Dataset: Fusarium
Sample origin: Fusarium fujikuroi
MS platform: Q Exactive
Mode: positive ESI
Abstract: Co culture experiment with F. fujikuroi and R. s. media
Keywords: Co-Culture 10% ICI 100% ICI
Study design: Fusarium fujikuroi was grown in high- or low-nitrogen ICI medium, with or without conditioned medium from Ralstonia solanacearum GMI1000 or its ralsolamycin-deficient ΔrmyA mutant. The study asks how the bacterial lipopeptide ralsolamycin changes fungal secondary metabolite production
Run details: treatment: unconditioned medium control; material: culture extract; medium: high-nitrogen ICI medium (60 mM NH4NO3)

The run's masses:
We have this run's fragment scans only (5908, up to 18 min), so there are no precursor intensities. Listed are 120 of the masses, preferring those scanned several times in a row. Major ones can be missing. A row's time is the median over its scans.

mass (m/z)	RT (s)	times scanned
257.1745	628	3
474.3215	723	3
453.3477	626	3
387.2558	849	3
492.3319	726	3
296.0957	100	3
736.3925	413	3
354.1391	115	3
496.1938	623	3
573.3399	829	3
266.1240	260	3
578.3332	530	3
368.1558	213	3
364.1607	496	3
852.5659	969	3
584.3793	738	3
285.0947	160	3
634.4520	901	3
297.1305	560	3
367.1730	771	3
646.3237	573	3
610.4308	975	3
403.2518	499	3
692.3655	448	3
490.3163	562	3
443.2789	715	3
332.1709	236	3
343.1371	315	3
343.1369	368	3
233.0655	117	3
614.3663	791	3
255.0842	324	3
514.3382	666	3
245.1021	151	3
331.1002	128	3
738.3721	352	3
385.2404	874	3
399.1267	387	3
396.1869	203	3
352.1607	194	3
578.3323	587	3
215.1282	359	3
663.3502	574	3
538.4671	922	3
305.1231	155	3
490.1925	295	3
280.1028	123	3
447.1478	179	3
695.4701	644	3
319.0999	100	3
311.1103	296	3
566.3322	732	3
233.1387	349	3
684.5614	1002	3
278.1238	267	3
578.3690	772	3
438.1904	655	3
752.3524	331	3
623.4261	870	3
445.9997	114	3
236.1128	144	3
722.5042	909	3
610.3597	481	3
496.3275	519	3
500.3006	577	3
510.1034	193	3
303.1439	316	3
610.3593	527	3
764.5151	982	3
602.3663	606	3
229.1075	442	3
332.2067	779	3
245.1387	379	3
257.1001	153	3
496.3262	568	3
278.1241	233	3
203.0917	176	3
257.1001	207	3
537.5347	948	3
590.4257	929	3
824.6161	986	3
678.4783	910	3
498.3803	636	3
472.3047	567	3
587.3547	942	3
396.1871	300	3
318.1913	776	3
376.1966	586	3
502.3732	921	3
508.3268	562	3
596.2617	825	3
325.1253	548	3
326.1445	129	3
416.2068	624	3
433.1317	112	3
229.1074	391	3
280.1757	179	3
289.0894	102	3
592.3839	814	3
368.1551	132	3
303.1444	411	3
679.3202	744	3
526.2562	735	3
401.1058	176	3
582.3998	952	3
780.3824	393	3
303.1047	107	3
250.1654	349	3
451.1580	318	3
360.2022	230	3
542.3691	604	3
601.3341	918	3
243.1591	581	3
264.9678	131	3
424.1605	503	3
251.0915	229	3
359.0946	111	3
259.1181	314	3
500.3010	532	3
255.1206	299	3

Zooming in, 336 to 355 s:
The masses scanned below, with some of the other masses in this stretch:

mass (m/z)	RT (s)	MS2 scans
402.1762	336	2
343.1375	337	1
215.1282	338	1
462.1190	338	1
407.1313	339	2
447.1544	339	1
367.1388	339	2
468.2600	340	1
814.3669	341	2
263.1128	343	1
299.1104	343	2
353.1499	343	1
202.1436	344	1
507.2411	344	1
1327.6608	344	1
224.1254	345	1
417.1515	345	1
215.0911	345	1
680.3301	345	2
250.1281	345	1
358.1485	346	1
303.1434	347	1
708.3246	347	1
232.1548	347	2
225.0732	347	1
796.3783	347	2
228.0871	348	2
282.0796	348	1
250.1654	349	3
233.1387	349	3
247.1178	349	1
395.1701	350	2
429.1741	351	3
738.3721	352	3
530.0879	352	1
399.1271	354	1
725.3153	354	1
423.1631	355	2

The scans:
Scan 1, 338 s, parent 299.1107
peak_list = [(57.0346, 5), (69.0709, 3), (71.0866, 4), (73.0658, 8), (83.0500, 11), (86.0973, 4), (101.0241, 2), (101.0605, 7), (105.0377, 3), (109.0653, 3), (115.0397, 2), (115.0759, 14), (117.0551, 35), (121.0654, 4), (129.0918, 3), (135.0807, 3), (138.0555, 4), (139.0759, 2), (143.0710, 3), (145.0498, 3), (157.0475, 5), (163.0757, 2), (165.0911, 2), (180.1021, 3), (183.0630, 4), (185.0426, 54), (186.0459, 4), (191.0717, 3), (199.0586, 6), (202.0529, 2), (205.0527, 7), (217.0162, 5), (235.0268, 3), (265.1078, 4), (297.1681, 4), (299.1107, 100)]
Tentative composition C12H20NaO7+. Estimated probability 0.53.
Peak formulas, by exact mass: 57.0346: C3H5O+; 69.0709: C5H9+; 71.0866: C5H11+; 73.0658: C4H9O+; 83.0500: C5H7O+; 101.0241: C4H5O3+; 101.0605: C5H9O2+; 109.0653: C7H9O+; 115.0397: C5H7O3+; 115.0759: C6H11O2+; 117.0551: C5H9O3+; 121.0654: C8H9O+; 129.0918: C7H13O2+; 135.0807: C9H11O+; 139.0759: C8H11O2+; 145.0498: C6H9O4+; 157.0475: C5H10NaO4+; 163.0757: C10H11O2+; 165.0911: C10H13O2+; 183.0630: C7H12NaO4+; 185.0426: C6H10NaO5+; 191.0717: C11H11O3+; 199.0586: C7H12NaO5+; 299.1107: C12H20NaO7+ (precursor)

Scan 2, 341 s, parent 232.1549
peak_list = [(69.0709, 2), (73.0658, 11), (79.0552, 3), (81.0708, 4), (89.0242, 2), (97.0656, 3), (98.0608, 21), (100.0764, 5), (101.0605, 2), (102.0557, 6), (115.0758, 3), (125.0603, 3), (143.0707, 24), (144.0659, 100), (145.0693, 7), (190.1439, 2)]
Ion formula C11H22NO4+; adduct and structure open. Estimated probability 0.91.
Peak formulas, by exact mass: 73.0658: C4H9O+; 98.0608: C5H8NO+; 100.0764: C5H10NO+; 102.0557: C4H8NO2+; 144.0659: C6H10NO3+ loss of C5H12O

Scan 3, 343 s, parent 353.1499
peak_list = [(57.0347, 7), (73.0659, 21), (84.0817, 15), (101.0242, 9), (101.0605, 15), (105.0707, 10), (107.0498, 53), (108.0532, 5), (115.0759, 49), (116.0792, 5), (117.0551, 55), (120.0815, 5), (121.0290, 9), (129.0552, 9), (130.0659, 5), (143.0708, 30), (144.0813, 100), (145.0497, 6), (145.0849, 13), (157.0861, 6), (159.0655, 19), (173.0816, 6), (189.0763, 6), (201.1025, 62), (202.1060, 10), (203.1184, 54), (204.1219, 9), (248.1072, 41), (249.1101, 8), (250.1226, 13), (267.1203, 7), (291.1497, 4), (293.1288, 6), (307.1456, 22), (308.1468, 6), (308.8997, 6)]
Tentative composition C20H21N2O4+. Estimated probability 0.59.
Peak formulas, by exact mass: 57.0347: C3H5O+; 73.0659: C4H9O+; 84.0817: C5H10N+; 101.0242: C4H5O3+; 101.0605: C5H9O2+; 105.0707: C8H9+; 107.0498: C7H7O+; 115.0759: C6H11O2+; 117.0551: C5H9O3+; 120.0815: C8H10N+; 121.0290: C7H5O2+; 129.0552: C6H9O3+; 130.0659: C9H8N+; 144.0813: C10H10N+; 145.0497: C6H9O4+; 157.0861: C8H13O3+; 159.0655: C7H11O4+; 173.0816: C8H13O4+; 201.1025: C12H13N2O+; 203.1184: C12H15N2O+; 248.1072: C17H14NO+; 250.1226: C17H16NO+; 291.1497: C19H19N2O+ loss of CH2O3; 293.1288: C18H17N2O2+ loss of C2H4O2; 307.1456: C19H19N2O2+ loss of CH2O2

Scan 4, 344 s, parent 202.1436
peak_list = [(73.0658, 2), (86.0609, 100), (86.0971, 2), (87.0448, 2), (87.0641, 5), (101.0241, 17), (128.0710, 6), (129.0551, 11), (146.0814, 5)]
Ion C10H20NO3+, likely [M+H]+ of C10H19NO3; structure open. Estimated probability 0.90. Class: Carboxylic acids and derivatives.
Peak formulas, by exact mass: 86.0609: C4H8NO+; 101.0241: C4H5O3+; 128.0710: C6H10NO2+ loss of C4H10O; 129.0551: C6H9O3+ loss of C4H11N; 146.0814: C6H12NO3+ loss of C4H8

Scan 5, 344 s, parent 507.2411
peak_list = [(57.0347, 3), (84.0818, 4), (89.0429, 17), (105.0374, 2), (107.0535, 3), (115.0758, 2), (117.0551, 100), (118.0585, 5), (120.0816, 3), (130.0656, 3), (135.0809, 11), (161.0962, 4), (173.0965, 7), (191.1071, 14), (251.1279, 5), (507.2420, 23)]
Tentative composition C27H39O7S+. Estimated probability 0.58.
Candidates for C27H38O7S [M+H]+, with the chance of each: CSCCCOCC(O)COc1ccc(C(C)(C)c2ccc(OCC(O)COC(C)=O)cc2)cc1 (in silico) 15%; something else 85%
Peak formulas, by exact mass: 89.0429: C4H9S+; 117.0551: C5H9O3+; 135.0809: C9H11O+; 173.0965: C12H13O+; 191.1071: C12H15O2+; 251.1279: C14H19O4+; 507.2420: C27H39O7S+ (precursor)

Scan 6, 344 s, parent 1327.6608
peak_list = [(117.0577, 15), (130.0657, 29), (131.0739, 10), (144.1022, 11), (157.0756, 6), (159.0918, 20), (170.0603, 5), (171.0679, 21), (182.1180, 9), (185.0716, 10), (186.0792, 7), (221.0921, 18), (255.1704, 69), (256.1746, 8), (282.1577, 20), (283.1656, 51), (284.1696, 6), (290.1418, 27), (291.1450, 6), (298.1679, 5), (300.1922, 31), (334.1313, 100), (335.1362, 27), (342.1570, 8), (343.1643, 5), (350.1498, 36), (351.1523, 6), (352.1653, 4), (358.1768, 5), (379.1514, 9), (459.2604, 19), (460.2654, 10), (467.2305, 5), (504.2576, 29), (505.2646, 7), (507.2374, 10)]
Low-mass fragments fit 159.0918 C10H11N2+, 130.0657 C9H8N+. Possible markers: 159.0918 (tryptophan immonium), 130.0657 (indole methylene).

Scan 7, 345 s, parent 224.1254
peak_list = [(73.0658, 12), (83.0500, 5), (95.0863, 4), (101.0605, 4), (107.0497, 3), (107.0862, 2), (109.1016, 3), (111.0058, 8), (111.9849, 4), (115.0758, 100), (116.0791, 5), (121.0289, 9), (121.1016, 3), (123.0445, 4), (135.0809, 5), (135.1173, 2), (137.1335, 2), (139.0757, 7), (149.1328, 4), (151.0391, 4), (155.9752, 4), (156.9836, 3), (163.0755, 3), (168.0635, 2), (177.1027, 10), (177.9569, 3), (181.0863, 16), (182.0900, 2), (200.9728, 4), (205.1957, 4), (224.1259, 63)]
Comes out with scan 4, and together they fit one molecule, C10H19NO3, as [M+H]+ there and [M+Na]+ here. That would make the ion C10H19NNaO3+.
Peak formulas, by exact mass: 73.0658: C4H9O+; 83.0500: C5H7O+; 111.0058: C3H4NaO3+; 115.0758: C6H11O2+; 135.0809: C9H11O+; 139.0757: C8H11O2+; 224.1259: C10H19NNaO3+ (precursor)

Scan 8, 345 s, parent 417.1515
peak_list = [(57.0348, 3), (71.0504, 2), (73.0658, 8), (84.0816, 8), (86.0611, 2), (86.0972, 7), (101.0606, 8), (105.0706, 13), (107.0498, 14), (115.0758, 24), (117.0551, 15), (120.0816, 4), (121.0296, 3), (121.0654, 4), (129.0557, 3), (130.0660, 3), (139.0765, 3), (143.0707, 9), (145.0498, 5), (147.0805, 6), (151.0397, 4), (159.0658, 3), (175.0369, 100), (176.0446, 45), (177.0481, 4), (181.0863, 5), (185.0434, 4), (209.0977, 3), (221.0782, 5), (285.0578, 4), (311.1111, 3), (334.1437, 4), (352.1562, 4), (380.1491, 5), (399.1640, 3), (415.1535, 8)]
Ion C20H26NaO8+, likely [M+Na]+ of C20H26O8; structure open. Estimated probability 0.92.
Peak formulas, by exact mass: 73.0658: C4H9O+; 101.0606: C5H9O2+; 105.0706: C8H9+; 107.0498: C7H7O+; 115.0758: C6H11O2+; 117.0551: C5H9O3+; 145.0498: C6H9O4+; 147.0805: C10H11O+; 151.0397: C8H7O3+; 175.0369: C8H8NaO3+; 176.0446: C8H9NaO3+•; 181.0863: C10H13O3+; 221.0782: C10H14NaO4+; 285.0578: C10H14NaO8+

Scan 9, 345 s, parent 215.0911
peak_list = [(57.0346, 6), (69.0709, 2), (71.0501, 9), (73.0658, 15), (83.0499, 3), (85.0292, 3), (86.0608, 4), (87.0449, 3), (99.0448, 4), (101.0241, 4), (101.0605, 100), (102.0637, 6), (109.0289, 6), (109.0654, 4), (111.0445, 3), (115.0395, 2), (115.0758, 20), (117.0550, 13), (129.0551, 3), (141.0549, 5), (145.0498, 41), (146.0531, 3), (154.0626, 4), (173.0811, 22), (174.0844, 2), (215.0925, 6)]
Tentative composition C10H15O5+. Estimated probability 0.83.
Peak formulas, by exact mass: 57.0346: C3H5O+; 71.0501: C4H7O+; 73.0658: C4H9O+; 101.0605: C5H9O2+; 109.0289: C6H5O2+; 115.0758: C6H11O2+; 117.0550: C5H9O3+ loss of C5H6O2; 141.0549: C7H9O3+ loss of C3H6O2; 145.0498: C6H9O4+ loss of C4H6O; 173.0811: C8H13O4+ loss of C2H2O; 215.0925: C10H15O5+ (precursor)

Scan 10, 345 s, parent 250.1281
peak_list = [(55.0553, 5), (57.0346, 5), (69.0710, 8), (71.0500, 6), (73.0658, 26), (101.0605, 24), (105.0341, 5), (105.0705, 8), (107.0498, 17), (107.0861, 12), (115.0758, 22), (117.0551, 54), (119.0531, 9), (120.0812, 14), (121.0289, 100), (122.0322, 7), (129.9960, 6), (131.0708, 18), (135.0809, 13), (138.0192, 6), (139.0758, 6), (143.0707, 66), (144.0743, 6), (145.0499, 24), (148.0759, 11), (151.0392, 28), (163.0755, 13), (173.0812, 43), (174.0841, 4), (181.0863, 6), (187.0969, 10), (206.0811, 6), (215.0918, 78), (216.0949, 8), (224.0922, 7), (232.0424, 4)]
Ion formula C10H20NO6+; adduct and structure open. Estimated probability 0.99.
Peak formulas, by exact mass: 55.0553: C4H7+; 57.0346: C3H5O+; 69.0710: C5H9+; 71.0500: C4H7O+; 73.0658: C4H9O+; 101.0605: C5H9O2+; 105.0341: C7H5O+; 105.0705: C8H9+; 107.0498: C7H7O+; 107.0861: C8H11+; 115.0758: C6H11O2+; 117.0551: C5H9O3+; 121.0289: C7H5O2+; 131.0708: C6H11O3+; 135.0809: C9H11O+; 139.0758: C8H11O2+; 145.0499: C6H9O4+; 151.0392: C8H7O3+; 173.0812: C8H13O4+ loss of C2H7NO2; 187.0969: C9H15O4+ loss of CH5NO2; 215.0918: C10H15O5+ loss of H2O + NH3

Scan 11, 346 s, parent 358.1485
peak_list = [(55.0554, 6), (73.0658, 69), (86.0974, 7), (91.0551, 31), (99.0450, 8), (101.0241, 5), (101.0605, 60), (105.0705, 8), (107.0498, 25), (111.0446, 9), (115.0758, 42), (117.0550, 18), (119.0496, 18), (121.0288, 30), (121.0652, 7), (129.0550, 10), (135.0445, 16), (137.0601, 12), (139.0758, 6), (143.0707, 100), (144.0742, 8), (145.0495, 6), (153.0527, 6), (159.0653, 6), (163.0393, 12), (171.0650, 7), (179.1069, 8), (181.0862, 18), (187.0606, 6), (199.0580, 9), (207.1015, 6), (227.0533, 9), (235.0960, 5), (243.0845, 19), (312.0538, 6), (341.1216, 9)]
Low-mass fragments fit 117.0550 C5H9O3+, 111.0446 C6H7O2+, 107.0498 C7H7O+, 105.0705 C8H9+, 101.0605 C5H9O2+, 99.0450 C5H7O2+, 91.0551 C7H7+, 86.0974 C5H12N+, 73.0658 C4H9O+. Possible markers: 91.0551 (benzyl or tropylium). Candidate ion formulas, none certain: C20H24NO3S+, score 0.19; C14H25NNaO8+, score 0.12.

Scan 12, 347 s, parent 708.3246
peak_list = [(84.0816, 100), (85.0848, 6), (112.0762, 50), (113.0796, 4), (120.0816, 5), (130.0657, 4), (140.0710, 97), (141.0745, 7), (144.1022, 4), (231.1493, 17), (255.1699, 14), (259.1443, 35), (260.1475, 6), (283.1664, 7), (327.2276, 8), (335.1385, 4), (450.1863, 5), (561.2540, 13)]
Low-mass fragments fit 112.0762 C6H10NO+, 84.0816 C5H10N+. Possible markers: 84.0816 (lysine or pipecolate immonium).

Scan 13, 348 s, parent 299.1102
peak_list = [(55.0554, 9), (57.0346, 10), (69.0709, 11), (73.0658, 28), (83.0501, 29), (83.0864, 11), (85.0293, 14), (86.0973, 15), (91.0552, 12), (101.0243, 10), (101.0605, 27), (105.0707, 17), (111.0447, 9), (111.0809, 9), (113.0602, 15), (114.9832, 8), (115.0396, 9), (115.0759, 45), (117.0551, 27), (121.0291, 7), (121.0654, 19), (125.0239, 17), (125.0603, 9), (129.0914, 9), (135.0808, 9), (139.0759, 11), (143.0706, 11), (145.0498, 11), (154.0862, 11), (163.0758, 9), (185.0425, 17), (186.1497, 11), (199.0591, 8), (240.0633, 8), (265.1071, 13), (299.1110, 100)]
Low-mass fragments fit 125.0603 C7H9O2+, 121.0654 C8H9O+, 117.0551 C5H9O3+, 115.0759 C6H11O2+, 115.0396 C5H7O3+, 111.0809 C7H11O+, 111.0447 C6H7O2+, 105.0707 C8H9+, 101.0605 C5H9O2+, 101.0243 C4H5O3+, 91.0552 C7H7+, 86.0973 C5H12N+, 85.0293 C4H5O2+, 83.0864 C6H11+, 83.0501 C5H7O+, 73.0658 C4H9O+, 69.0709 C5H9+, 57.0346 C3H5O+, 55.0554 C4H7+. Possible markers: 91.0552 (benzyl or tropylium), 86.0973 (leucine or isoleucine immonium).

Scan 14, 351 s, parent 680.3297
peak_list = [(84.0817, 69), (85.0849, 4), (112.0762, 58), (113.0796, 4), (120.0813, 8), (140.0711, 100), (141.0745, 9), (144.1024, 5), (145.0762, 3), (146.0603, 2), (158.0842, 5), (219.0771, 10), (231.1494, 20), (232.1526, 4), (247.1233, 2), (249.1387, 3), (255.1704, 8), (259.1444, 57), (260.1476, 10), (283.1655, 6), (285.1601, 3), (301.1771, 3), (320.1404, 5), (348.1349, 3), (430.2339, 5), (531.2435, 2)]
Low-mass fragments fit 120.0813 C8H10N+, 112.0762 C6H10NO+, 84.0817 C5H10N+. Possible markers: 84.0817 (lysine or pipecolate immonium).

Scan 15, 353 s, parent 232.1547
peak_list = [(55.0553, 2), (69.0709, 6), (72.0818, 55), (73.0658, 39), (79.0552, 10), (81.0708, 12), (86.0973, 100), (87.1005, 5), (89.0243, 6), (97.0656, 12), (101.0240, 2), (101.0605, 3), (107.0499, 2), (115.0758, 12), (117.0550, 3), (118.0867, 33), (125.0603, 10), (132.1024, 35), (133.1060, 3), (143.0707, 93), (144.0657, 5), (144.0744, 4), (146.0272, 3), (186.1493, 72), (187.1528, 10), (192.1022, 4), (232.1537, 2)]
Ion formula C11H22NO4+; adduct and structure open. Estimated probability 1.00. Class: Carboxylic acids and derivatives.
Peak formulas, by exact mass: 69.0709: C5H9+; 72.0818: C4H10N+; 73.0658: C4H9O+; 79.0552: C6H7+; 81.0708: C6H9+; 86.0973: C5H12N+; 89.0243: C3H5O3+; 97.0656: C6H9O+; 115.0758: C6H11O2+; 118.0867: C5H12NO2+; 125.0603: C7H9O2+; 132.1024: C6H14NO2+; 144.0657: C6H10NO3+ loss of C5H12O; 186.1493: C10H20NO2+ loss of CH2O2; 232.1537: C11H22NO4+ (precursor)

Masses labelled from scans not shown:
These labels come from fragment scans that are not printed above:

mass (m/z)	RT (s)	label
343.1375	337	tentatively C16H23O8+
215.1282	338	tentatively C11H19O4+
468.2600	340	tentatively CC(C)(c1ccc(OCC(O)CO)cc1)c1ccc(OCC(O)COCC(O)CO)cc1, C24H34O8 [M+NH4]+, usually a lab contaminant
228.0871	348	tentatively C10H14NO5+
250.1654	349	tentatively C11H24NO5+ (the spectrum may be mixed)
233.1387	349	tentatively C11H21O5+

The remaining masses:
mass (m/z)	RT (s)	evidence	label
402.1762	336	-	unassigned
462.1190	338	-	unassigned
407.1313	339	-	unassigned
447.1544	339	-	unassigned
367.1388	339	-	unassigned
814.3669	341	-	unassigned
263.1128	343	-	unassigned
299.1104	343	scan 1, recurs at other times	tentatively C12H20NaO7+ (perhaps background, or a peak's tail)
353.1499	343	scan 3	tentatively C20H21N2O4+
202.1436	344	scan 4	probably C10H19NO3 [M+H]+
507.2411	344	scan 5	tentatively C27H39O7S+
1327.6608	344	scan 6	unassigned
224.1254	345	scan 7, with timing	probably [M+Na]+ of the molecule that gives 202.1436 (C10H19NO3)
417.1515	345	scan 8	probably C20H26O8 [M+Na]+
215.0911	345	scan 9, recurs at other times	tentatively C10H15O5+ (perhaps background, or a peak's tail)
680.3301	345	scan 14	unassigned
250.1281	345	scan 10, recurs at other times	C10H20NO6+ (perhaps background, or a peak's tail)
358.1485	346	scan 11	unassigned
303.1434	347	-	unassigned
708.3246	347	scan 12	unassigned
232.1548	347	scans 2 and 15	C11H22NO4+
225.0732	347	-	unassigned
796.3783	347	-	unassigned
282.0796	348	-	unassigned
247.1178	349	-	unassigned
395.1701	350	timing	probably [M+H]+ of the molecule that gives 417.1515 (C20H26O8)
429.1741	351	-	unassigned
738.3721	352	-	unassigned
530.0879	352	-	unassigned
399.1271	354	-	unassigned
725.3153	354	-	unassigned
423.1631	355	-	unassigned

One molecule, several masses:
- At 344 s, 2 masses probably come from one molecule, C10H19NO3: 202.1436 [M+H]+ and 224.1254 [M+Na]+.
- At 345 s, 2 masses probably come from one molecule, C20H26O8: 417.1515 [M+Na]+ and 395.1701 [M+H]+.